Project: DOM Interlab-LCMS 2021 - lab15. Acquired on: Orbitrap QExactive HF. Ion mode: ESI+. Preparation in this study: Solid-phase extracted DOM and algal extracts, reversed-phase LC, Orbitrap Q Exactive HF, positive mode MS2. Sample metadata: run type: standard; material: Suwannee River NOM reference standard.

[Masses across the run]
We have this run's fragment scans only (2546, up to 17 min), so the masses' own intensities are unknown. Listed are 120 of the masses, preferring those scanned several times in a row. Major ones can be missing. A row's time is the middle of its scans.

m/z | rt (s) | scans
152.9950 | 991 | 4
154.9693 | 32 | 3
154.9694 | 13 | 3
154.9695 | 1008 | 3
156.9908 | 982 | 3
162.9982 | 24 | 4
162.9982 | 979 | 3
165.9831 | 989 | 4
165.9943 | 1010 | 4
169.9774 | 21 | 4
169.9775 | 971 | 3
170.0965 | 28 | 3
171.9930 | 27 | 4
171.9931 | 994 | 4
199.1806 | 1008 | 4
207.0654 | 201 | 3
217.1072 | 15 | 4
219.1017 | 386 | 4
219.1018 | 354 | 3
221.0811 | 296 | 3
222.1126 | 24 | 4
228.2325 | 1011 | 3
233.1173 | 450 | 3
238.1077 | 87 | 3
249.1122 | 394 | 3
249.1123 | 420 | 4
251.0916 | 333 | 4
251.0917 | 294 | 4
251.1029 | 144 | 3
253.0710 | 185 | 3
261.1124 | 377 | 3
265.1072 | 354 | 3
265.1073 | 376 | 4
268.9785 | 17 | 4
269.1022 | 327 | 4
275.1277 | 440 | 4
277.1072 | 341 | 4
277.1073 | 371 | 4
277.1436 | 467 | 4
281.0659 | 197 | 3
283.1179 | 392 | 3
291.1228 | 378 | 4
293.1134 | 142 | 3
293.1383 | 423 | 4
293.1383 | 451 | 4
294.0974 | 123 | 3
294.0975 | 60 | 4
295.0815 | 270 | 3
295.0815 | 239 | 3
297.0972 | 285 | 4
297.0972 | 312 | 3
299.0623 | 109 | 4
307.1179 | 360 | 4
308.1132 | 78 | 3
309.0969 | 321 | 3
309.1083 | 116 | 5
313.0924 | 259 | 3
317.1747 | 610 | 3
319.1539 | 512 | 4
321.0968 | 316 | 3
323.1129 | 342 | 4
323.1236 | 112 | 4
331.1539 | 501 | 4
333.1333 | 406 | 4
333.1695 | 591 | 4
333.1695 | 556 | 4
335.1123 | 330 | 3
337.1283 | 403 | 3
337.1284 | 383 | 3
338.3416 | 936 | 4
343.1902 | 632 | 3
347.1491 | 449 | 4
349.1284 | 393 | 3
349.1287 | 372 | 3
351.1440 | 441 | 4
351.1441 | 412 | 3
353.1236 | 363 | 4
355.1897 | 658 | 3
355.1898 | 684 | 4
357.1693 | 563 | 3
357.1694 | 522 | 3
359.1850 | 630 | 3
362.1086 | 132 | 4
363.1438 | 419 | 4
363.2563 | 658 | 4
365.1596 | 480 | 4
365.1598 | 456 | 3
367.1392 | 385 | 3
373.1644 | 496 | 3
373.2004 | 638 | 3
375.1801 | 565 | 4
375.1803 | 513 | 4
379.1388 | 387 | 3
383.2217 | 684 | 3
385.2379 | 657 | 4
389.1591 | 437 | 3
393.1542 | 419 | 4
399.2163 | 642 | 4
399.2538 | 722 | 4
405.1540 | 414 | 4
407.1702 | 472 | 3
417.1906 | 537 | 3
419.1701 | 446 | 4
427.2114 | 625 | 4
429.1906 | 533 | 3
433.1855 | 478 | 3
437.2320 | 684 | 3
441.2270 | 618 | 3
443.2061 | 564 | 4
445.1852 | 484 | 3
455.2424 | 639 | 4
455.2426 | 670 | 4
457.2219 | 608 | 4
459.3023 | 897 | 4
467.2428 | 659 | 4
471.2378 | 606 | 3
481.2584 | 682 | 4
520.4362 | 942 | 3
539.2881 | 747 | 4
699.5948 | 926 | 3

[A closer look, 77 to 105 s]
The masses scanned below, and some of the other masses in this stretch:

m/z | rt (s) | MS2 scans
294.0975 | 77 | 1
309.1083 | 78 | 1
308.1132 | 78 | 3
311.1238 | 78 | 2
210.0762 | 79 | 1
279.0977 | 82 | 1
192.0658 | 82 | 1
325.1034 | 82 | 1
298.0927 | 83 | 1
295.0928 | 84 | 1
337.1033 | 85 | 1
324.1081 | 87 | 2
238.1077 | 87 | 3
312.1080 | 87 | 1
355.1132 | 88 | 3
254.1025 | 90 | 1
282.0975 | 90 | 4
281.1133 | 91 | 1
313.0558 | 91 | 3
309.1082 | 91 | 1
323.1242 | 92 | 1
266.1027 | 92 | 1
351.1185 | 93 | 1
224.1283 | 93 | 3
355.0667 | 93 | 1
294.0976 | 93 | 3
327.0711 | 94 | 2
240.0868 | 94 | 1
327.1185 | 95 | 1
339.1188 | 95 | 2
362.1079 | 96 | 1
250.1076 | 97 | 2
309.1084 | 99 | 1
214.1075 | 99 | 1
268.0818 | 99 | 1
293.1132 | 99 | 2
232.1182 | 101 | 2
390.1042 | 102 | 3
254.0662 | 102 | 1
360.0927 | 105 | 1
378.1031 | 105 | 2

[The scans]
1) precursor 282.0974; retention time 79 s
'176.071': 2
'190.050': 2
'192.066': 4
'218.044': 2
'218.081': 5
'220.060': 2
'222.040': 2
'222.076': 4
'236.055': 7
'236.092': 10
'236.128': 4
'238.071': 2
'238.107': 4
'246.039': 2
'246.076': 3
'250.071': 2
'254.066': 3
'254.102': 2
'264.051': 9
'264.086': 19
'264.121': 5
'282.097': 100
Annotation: Likely formula C13H15NO6 ([M+H]+, ion C13H16NO6+).

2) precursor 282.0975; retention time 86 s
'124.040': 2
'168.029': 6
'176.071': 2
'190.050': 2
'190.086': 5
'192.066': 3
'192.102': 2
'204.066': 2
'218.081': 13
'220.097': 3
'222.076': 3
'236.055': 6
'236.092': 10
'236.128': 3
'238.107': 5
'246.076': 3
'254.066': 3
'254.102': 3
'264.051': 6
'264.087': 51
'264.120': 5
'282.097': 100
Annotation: Likely formula C13H15NO6 ([M+H]+, ion C13H16NO6+).
Peaks:
  124.040 C6H6NO2+ (C7H10O4 lost)
  168.029 C7H6NO4+ (C6H10O2 lost)
  176.071 C10H10NO2+ (C3H6O4 lost)
  190.050 C10H8NO3+ (C3H8O3 lost)
  190.086 C11H12NO2+ (C2H4O4 lost)
  192.066 C10H10NO3+ (C3H6O3 lost)
  192.102 C11H14NO2+ (C2H2O4 lost)
  204.066 C11H10NO3+ (C2H6O3 lost)
  218.081 C12H12NO3+ (CH2O2 + H2O lost)
  220.097 C12H14NO3+ (CH2O3 lost)
  222.076 C11H12NO4+ (C2H4O2 lost)
  236.092 C12H14NO4+ (CH2O2 lost)
  246.076 C13H12NO4+ (2 H2O lost)
  264.087 C13H14NO5+ (H2O lost)
  282.097 C13H16NO6+ precursor

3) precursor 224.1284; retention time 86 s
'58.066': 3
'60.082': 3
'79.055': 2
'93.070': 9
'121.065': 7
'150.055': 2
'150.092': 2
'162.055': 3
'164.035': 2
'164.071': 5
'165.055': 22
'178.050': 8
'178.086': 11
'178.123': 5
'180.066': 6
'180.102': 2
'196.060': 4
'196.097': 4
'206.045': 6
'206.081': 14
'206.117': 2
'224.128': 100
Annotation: Ion formula C12H18NO3+; adduct and structure open.
Peaks:
  58.066 C3H8N+ (C9H10O3 lost)
  60.082 C3H10N+ (C9H8O3 lost)
  79.055 C6H7+ (C6H11NO3 lost)
  93.070 C7H9+ (C5H9NO3 lost)
  121.065 C8H9O+ (C4H9NO2 lost)
  150.055 C8H8NO2+ (C4H10O lost)
  150.092 C9H12NO+ (C3H6O2 lost)
  162.055 C9H8NO2+
  164.071 C9H10NO2+ (C3H8O lost)
  165.055 C9H9O3+ (C3H9N lost)
  178.086 C10H12NO2+ (C2H6O lost)
  178.123 C11H16NO+ (CH2O2 lost)
  180.066 C9H10NO3+ (C3H8 lost)
  180.102 C10H14NO2+ (C2H4O lost)
  196.097 C10H14NO3+ (C2H4 lost)
  206.117 C12H16NO2+ (H2O lost)
  224.128 C12H18NO3+ precursor

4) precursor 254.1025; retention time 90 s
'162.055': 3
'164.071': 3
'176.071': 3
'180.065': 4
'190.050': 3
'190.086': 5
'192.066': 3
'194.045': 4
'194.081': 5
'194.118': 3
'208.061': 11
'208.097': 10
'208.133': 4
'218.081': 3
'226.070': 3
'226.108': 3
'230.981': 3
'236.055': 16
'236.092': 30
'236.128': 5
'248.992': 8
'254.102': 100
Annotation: Ion formula C12H16NO5+; adduct and structure open.
Peaks:
  162.055 C9H8NO2+ (C3H8O3 lost)
  164.071 C9H10NO2+ (C3H6O3 lost)
  176.071 C10H10NO2+ (C2H6O3 lost)
  180.065 C9H10NO3+ (C3H6O2 lost)
  190.050 C10H8NO3+
  190.086 C11H12NO2+ (CH2O2 + H2O lost)
  192.066 C10H10NO3+ (C2H6O2 lost)
  194.045 C9H8NO4+ (C3H8O lost)
  194.081 C10H12NO3+ (C2H4O2 lost)
  208.061 C10H10NO4+ (C2H6O lost)
  208.097 C11H14NO3+ (CH2O2 lost)
  218.081 C12H12NO3+ (2 H2O lost)
  226.108 C11H16NO4+ (CO lost)
  236.092 C12H14NO4+ (H2O lost)
  254.102 C12H16NO5+ precursor

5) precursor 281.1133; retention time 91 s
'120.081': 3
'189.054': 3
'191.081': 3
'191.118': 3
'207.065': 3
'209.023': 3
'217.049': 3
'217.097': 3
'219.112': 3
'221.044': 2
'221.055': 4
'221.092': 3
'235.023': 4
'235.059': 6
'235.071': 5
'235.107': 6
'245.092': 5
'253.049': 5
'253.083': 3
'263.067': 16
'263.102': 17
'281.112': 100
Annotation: Precursor loses C2H4 to 253.083, 2 H2O to 245.092, C2H4O2 to 221.092. Fragments with one fitting formula: 120.081 C8H10N+. Often a marker: 120.081 (phenylalanine immonium); isomers are possible.

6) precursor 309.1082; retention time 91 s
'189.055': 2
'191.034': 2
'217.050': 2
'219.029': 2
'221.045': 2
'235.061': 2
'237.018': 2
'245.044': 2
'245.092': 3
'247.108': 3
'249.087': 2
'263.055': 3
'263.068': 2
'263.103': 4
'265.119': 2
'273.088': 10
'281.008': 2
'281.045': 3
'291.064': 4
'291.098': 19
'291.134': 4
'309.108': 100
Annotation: Likely formula C14H16N2O6 ([M+H]+, ion C14H17N2O6+).
Peaks:
  189.055 C11H9O3+ (C3H8N2O3 lost)
  191.034 C10H7O4+ (C4H10N2O2 lost)
  217.050 C12H9O4+ (C2H8N2O2 lost)
  221.045 C11H9O5+ (C3H8N2O lost)
  235.061 C12H11O5+ (C2H6N2O lost)
  245.092 C13H13N2O3+ (CH2O2 + H2O lost)
  249.087 C12H13N2O4+ (C2H4O2 lost)
  263.068 C12H11N2O5+ (C2H6O lost)
  265.119 C13H17N2O4+ (CO2 lost)
  273.088 C14H13N2O4+ (2 H2O lost)
  291.098 C14H15N2O5+ (H2O lost)
  309.108 C14H17N2O6+ precursor

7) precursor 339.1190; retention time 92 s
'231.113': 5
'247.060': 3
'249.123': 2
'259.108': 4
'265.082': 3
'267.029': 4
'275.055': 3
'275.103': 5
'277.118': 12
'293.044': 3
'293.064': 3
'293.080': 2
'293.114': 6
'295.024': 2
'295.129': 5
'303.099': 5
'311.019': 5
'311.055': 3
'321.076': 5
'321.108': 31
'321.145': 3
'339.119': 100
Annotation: Ion formula probably C15H19N2O7+.

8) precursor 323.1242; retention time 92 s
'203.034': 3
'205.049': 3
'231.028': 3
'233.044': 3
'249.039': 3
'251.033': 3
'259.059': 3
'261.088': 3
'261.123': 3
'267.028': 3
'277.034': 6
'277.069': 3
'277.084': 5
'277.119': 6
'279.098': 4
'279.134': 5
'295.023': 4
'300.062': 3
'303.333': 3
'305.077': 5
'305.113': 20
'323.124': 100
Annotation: Ion formula probably C15H19N2O6+.

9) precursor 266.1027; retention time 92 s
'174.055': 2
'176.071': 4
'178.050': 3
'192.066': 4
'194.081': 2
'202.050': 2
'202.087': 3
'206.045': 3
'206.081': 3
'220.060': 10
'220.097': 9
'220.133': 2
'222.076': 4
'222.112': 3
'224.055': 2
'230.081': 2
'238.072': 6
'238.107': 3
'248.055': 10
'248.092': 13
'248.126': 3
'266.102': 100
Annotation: Ion formula C13H16NO5+; adduct and structure open.
Peaks:
  176.071 C10H10NO2+ (C3H6O3 lost)
  178.050 C9H8NO3+ (C4H8O2 lost)
  192.066 C10H10NO3+ (C3H6O2 lost)
  194.081 C10H12NO3+ (C3H4O2 lost)
  202.087 C12H12NO2+ (CH2O2 + H2O lost)
  206.045 C10H8NO4+ (C3H8O lost)
  206.081 C11H12NO3+ (C2H4O2 lost)
  220.060 C11H10NO4+ (C2H6O lost)
  220.097 C12H14NO3+ (CH2O2 lost)
  222.076 C11H12NO4+ (C2H4O lost)
  238.072 C11H12NO5+ (C2H4 lost)
  266.102 C13H16NO5+ precursor

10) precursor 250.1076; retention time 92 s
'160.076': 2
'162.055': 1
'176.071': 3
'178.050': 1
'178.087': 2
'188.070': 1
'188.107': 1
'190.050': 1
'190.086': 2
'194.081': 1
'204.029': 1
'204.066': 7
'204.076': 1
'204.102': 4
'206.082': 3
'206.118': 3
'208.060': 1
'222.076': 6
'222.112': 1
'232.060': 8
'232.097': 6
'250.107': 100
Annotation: Ion formula C13H16NO4+; adduct and structure open.
Peaks:
  160.076 C10H10NO+ (C3H6O3 lost)
  162.055 C9H8NO2+ (C4H8O2 lost)
  176.071 C10H10NO2+ (C3H6O2 lost)
  178.050 C9H8NO3+ (C4H8O lost)
  178.087 C10H12NO2+ (C3H4O2 lost)
  188.070 C11H10NO2+ (C2H6O2 lost)
  188.107 C12H14NO+ (CH2O3 lost)
  190.050 C10H8NO3+ (C3H8O lost)
  190.086 C11H12NO2+ (C2H4O2 lost)
  194.081 C10H12NO3+ (C3H4O lost)
  204.066 C11H10NO3+ (C2H6O lost)
  204.102 C12H14NO2+ (CH2O2 lost)
  206.082 C11H12NO3+ (C2H4O lost)
  206.118 C12H16NO2+ (CO2 lost)
  222.076 C11H12NO4+ (C2H4 lost)
  250.107 C13H16NO4+ precursor

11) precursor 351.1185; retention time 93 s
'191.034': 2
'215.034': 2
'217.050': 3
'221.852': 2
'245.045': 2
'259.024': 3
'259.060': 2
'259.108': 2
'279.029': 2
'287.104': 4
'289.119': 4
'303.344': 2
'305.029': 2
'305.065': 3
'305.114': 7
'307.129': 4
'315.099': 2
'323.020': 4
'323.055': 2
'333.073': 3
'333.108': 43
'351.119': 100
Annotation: Likely formula C16H18N2O7 ([M+H]+, ion C16H19N2O7+).
Chance of each structure for C16H18N2O7 [M+H]+:
  O=C(O)CCC(NC(Cc1c[nH]c2ccc(O)cc12)C(=O)O)C(=O)O: 0.44
  something else: 0.56
Peaks:
  191.034 C10H7O4+ (C6H12N2O3 lost)
  215.034 C12H7O4+ (C4H12N2O3 lost)
  217.050 C12H9O4+ (C4H10N2O3 lost)
  245.045 C13H9O5+ (C3H10N2O2 lost)
  259.024 C13H7O6+
  287.104 C15H15N2O4+ (CH2O2 + H2O lost)
  289.119 C15H17N2O4+ (CH2O3 lost)
  305.114 C15H17N2O5+ (CH2O2 lost)
  315.099 C16H15N2O5+ (2 H2O lost)
  333.108 C16H17N2O6+ (H2O lost)
  351.119 C16H19N2O7+ precursor

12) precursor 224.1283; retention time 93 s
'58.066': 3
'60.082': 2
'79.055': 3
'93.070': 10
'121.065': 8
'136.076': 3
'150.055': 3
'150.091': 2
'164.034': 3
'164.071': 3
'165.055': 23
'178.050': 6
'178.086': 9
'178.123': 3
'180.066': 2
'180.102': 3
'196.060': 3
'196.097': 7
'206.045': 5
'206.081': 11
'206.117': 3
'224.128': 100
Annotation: Ion formula C12H18NO3+; adduct and structure open.
Peaks:
  58.066 C3H8N+ (C9H10O3 lost)
  60.082 C3H10N+ (C9H8O3 lost)
  79.055 C6H7+ (C6H11NO3 lost)
  93.070 C7H9+ (C5H9NO3 lost)
  121.065 C8H9O+ (C4H9NO2 lost)
  136.076 C8H10NO+ (C4H8O2 lost)
  150.055 C8H8NO2+ (C4H10O lost)
  150.091 C9H12NO+ (C3H6O2 lost)
  164.071 C9H10NO2+ (C3H8O lost)
  165.055 C9H9O3+ (C3H9N lost)
  178.086 C10H12NO2+ (C2H6O lost)
  178.123 C11H16NO+ (CH2O2 lost)
  180.066 C9H10NO3+ (C3H8 lost)
  180.102 C10H14NO2+ (C2H4O lost)
  196.097 C10H14NO3+ (C2H4 lost)
  206.117 C12H16NO2+ (H2O lost)
  224.128 C12H18NO3+ precursor

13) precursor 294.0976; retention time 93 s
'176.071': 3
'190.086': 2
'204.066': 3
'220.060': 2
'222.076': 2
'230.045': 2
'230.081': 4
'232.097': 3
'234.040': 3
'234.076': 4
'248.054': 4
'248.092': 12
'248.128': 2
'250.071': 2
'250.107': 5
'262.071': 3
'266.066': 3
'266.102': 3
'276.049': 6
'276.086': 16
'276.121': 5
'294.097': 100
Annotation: Likely formula C14H15NO6 ([M+H]+, ion C14H16NO6+).

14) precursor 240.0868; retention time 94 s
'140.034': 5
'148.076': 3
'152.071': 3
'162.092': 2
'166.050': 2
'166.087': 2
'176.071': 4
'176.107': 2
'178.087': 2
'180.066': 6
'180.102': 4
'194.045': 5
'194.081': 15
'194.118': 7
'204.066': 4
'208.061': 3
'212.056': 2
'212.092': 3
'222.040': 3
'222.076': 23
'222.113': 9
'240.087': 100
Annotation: Likely formula C11H13NO5 ([M+H]+, ion C11H14NO5+).
Peaks:
  140.034 C6H6NO3+ (C5H8O2 lost)
  148.076 C9H10NO+ (C2H4O4 lost)
  152.071 C8H10NO2+ (C3H4O3 lost)
  162.092 C10H12NO+ (CH2O4 lost)
  166.050 C8H8NO3+ (C3H6O2 lost)
  166.087 C9H12NO2+ (C2H2O3 lost)
  176.071 C10H10NO2+ (CH2O2 + H2O lost)
  178.087 C10H12NO2+ (CH2O3 lost)
  180.066 C9H10NO3+ (C2H4O2 lost)
  194.045 C9H8NO4+ (C2H6O lost)
  194.081 C10H12NO3+ (CH2O2 lost)
  204.066 C11H10NO3+ (2 H2O lost)
  208.061 C10H10NO4+ (CH4O lost)
  212.056 C9H10NO5+ (C2H4 lost)
  212.092 C10H14NO4+ (CO lost)
  222.076 C11H12NO4+ (H2O lost)
  240.087 C11H14NO5+ precursor

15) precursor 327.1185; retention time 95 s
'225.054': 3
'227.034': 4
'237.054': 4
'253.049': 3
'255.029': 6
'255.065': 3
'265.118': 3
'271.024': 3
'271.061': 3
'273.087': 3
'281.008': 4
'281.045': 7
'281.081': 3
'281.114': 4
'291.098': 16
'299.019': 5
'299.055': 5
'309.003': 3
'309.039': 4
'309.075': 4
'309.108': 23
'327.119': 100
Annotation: Ion formula probably C14H19N2O7+.

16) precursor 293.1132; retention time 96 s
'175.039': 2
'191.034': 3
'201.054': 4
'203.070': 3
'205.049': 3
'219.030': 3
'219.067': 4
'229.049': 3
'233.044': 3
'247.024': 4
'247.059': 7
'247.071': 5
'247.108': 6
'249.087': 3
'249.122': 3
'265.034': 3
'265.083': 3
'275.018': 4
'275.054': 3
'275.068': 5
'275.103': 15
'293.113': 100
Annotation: Ion formula probably C14H17N2O5+. May be an in-source fragment.

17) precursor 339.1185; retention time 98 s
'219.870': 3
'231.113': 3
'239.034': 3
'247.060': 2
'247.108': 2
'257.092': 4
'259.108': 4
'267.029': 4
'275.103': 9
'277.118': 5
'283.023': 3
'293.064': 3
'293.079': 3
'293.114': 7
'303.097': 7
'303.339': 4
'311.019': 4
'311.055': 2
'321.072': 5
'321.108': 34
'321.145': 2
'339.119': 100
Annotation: Ion formula probably C15H19N2O7+.

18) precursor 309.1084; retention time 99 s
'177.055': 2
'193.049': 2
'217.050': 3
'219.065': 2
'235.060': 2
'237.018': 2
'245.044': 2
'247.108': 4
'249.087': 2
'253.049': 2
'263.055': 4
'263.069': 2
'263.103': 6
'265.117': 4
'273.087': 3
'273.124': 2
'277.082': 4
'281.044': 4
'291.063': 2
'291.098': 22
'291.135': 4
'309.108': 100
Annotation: Ion formula probably C14H17N2O6+.
Peaks:
  177.055 C10H9O3+ (C4H8N2O3 lost)
  217.050 C12H9O4+ (C2H8N2O2 lost)
  219.065 C12H11O4+ (C2H6N2O2 lost)
  263.103 C13H15N2O4+ (CH2O2 lost)
  291.098 C14H15N2O5+ (H2O lost)
  309.108 C14H17N2O6+ precursor

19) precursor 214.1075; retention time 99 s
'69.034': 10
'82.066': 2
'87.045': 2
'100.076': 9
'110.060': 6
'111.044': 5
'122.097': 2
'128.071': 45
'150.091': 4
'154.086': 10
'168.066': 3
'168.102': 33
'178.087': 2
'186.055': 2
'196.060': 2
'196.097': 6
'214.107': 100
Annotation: Ion formula C10H16NO4+; adduct and structure open.
Peaks:
  69.034 C4H5O+ (C6H11NO3 lost)
  82.066 C5H8N+ (C5H8O4 lost)
  87.045 C4H7O2+ (C6H9NO2 lost)
  100.076 C5H10NO+ (C5H6O3 lost)
  110.060 C6H8NO+ (C4H8O3 lost)
  111.044 C6H7O2+ (C4H9NO2 lost)
  122.097 C8H12N+ (C2H4O4 lost)
  128.071 C6H10NO2+ (C4H6O2 lost)
  150.091 C9H12NO+ (CH2O2 + H2O lost)
  154.086 C8H12NO2+ (C2H4O2 lost)
  168.066 C8H10NO3+ (C2H6O lost)
  168.102 C9H14NO2+ (CH2O2 lost)
  178.087 C10H12NO2+ (2 H2O lost)
  196.097 C10H14NO3+ (H2O lost)
  214.107 C10H16NO4+ precursor

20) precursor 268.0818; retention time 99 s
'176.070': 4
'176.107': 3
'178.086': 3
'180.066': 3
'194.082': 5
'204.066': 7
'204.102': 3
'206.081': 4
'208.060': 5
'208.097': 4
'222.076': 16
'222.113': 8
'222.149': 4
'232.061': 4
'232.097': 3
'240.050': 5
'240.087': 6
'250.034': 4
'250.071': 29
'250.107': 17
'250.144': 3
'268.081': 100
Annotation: Likely formula C12H13NO6 ([M+H]+, ion C12H14NO6+).

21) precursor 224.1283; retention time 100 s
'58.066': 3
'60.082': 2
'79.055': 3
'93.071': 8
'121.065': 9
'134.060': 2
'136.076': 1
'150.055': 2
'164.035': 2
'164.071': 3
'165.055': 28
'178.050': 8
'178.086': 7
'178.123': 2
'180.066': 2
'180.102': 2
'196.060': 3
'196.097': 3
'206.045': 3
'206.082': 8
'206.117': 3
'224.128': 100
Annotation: Ion formula C12H18NO3+; adduct and structure open.
Peaks:
  58.066 C3H8N+ (C9H10O3 lost)
  60.082 C3H10N+ (C9H8O3 lost)
  79.055 C6H7+ (C6H11NO3 lost)
  93.071 C7H9+ (C5H9NO3 lost)
  121.065 C8H9O+ (C4H9NO2 lost)
  134.060 C8H8NO+ (C4H10O2 lost)
  136.076 C8H10NO+ (C4H8O2 lost)
  150.055 C8H8NO2+ (C4H10O lost)
  164.071 C9H10NO2+ (C3H8O lost)
  165.055 C9H9O3+ (C3H9N lost)
  178.086 C10H12NO2+ (C2H6O lost)
  178.123 C11H16NO+ (CH2O2 lost)
  180.066 C9H10NO3+ (C3H8 lost)
  180.102 C10H14NO2+ (C2H4O lost)
  196.097 C10H14NO3+ (C2H4 lost)
  224.128 C12H18NO3+ precursor

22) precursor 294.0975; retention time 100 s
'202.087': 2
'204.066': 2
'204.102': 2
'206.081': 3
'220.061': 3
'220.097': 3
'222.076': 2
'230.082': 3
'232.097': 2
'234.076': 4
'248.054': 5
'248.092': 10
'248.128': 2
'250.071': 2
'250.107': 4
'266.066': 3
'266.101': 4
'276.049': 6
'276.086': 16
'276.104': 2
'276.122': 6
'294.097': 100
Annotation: Likely formula C14H15NO6 ([M+H]+, ion C14H16NO6+).

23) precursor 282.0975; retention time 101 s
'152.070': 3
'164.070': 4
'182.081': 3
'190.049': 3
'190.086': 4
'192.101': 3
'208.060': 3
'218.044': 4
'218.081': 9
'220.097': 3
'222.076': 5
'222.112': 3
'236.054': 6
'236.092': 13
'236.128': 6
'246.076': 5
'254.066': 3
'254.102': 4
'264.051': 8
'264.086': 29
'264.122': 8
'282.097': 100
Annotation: Precursor loses CH2O2 to 236.092, CH2O2 + H2O to 218.081.

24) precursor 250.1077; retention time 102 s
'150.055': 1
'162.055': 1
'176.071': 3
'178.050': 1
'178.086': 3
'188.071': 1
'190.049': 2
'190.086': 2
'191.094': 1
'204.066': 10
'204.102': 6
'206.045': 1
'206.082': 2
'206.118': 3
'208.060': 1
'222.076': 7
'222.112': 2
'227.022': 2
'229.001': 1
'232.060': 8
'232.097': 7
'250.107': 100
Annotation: Ion formula C13H16NO4+; adduct and structure open.
Peaks:
  150.055 C8H8NO2+ (C5H8O2 lost)
  162.055 C9H8NO2+ (C4H8O2 lost)
  176.071 C10H10NO2+ (C3H6O2 lost)
  178.050 C9H8NO3+ (C4H8O lost)
  178.086 C10H12NO2+ (C3H4O2 lost)
  188.071 C11H10NO2+ (C2H6O2 lost)
  191.094 C11H13NO2+•
  204.066 C11H10NO3+ (C2H6O lost)
  204.102 C12H14NO2+ (CH2O2 lost)
  206.045 C10H8NO4+ (C3H8 lost)
  206.082 C11H12NO3+ (C2H4O lost)
  206.118 C12H16NO2+ (CO2 lost)
  208.060 C10H10NO4+ (C3H6 lost)
  250.107 C13H16NO4+ precursor

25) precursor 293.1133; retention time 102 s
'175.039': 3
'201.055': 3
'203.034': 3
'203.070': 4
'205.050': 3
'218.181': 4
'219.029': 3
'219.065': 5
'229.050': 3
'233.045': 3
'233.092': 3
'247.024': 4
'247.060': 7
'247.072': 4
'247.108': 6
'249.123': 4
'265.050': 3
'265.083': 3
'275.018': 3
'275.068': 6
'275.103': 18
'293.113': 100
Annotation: Likely formula C14H16N2O5 ([M+H]+, ion C14H17N2O5+).

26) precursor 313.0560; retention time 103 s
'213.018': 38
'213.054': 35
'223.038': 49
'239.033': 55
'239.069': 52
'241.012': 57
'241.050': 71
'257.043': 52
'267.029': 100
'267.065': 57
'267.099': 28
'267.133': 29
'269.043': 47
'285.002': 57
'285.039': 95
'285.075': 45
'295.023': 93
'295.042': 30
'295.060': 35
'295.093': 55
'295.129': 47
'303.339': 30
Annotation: Formula candidates: C14H9N4O5+, score 0.15.

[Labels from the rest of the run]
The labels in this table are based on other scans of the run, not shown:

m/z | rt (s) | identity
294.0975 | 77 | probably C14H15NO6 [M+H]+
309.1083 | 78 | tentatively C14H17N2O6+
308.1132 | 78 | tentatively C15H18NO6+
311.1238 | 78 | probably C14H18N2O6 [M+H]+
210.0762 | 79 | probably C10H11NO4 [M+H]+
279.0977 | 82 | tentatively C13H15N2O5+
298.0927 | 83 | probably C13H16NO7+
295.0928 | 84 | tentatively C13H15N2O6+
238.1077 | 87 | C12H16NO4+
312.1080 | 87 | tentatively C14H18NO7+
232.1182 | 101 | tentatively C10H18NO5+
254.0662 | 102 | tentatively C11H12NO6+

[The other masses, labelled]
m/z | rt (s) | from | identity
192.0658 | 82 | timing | probably [M+H-H2O]+ of the molecule that gives 210.0762 (C10H11NO4)
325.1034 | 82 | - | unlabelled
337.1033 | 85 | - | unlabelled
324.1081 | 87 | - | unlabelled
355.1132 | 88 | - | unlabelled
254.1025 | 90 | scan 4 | C12H16NO5+
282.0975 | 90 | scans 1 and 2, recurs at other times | probably C13H15NO6 [M+H]+ (perhaps background, or a peak's tail)
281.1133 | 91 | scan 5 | unlabelled
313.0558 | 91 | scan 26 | unlabelled
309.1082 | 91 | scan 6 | probably C14H16N2O6 [M+H]+
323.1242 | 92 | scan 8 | tentatively C15H19N2O6+
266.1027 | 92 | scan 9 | C13H16NO5+
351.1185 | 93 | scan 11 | probably C16H18N2O7 [M+H]+
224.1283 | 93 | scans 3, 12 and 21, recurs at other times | C12H18NO3+ (perhaps background, or a peak's tail)
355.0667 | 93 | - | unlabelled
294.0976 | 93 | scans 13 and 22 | probably C14H15NO6 [M+H]+
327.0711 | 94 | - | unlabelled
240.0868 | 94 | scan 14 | probably C11H13NO5 [M+H]+
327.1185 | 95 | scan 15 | tentatively C14H19N2O7+
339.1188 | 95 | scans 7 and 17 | tentatively C15H19N2O7+
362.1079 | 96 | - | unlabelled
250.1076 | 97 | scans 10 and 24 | C13H16NO4+
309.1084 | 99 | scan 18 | tentatively C14H17N2O6+
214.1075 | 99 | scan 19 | C10H16NO4+
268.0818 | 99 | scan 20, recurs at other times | probably C12H13NO6 [M+H]+ (perhaps background, or a peak's tail)
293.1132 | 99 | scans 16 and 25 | probably C14H16N2O5 [M+H]+
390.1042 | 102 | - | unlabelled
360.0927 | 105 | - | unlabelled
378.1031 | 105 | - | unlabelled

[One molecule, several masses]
- At 79 s, 2 masses probably come from one molecule, C10H11NO4: 210.0762 [M+H]+ and 192.0658 [M+H-H2O]+.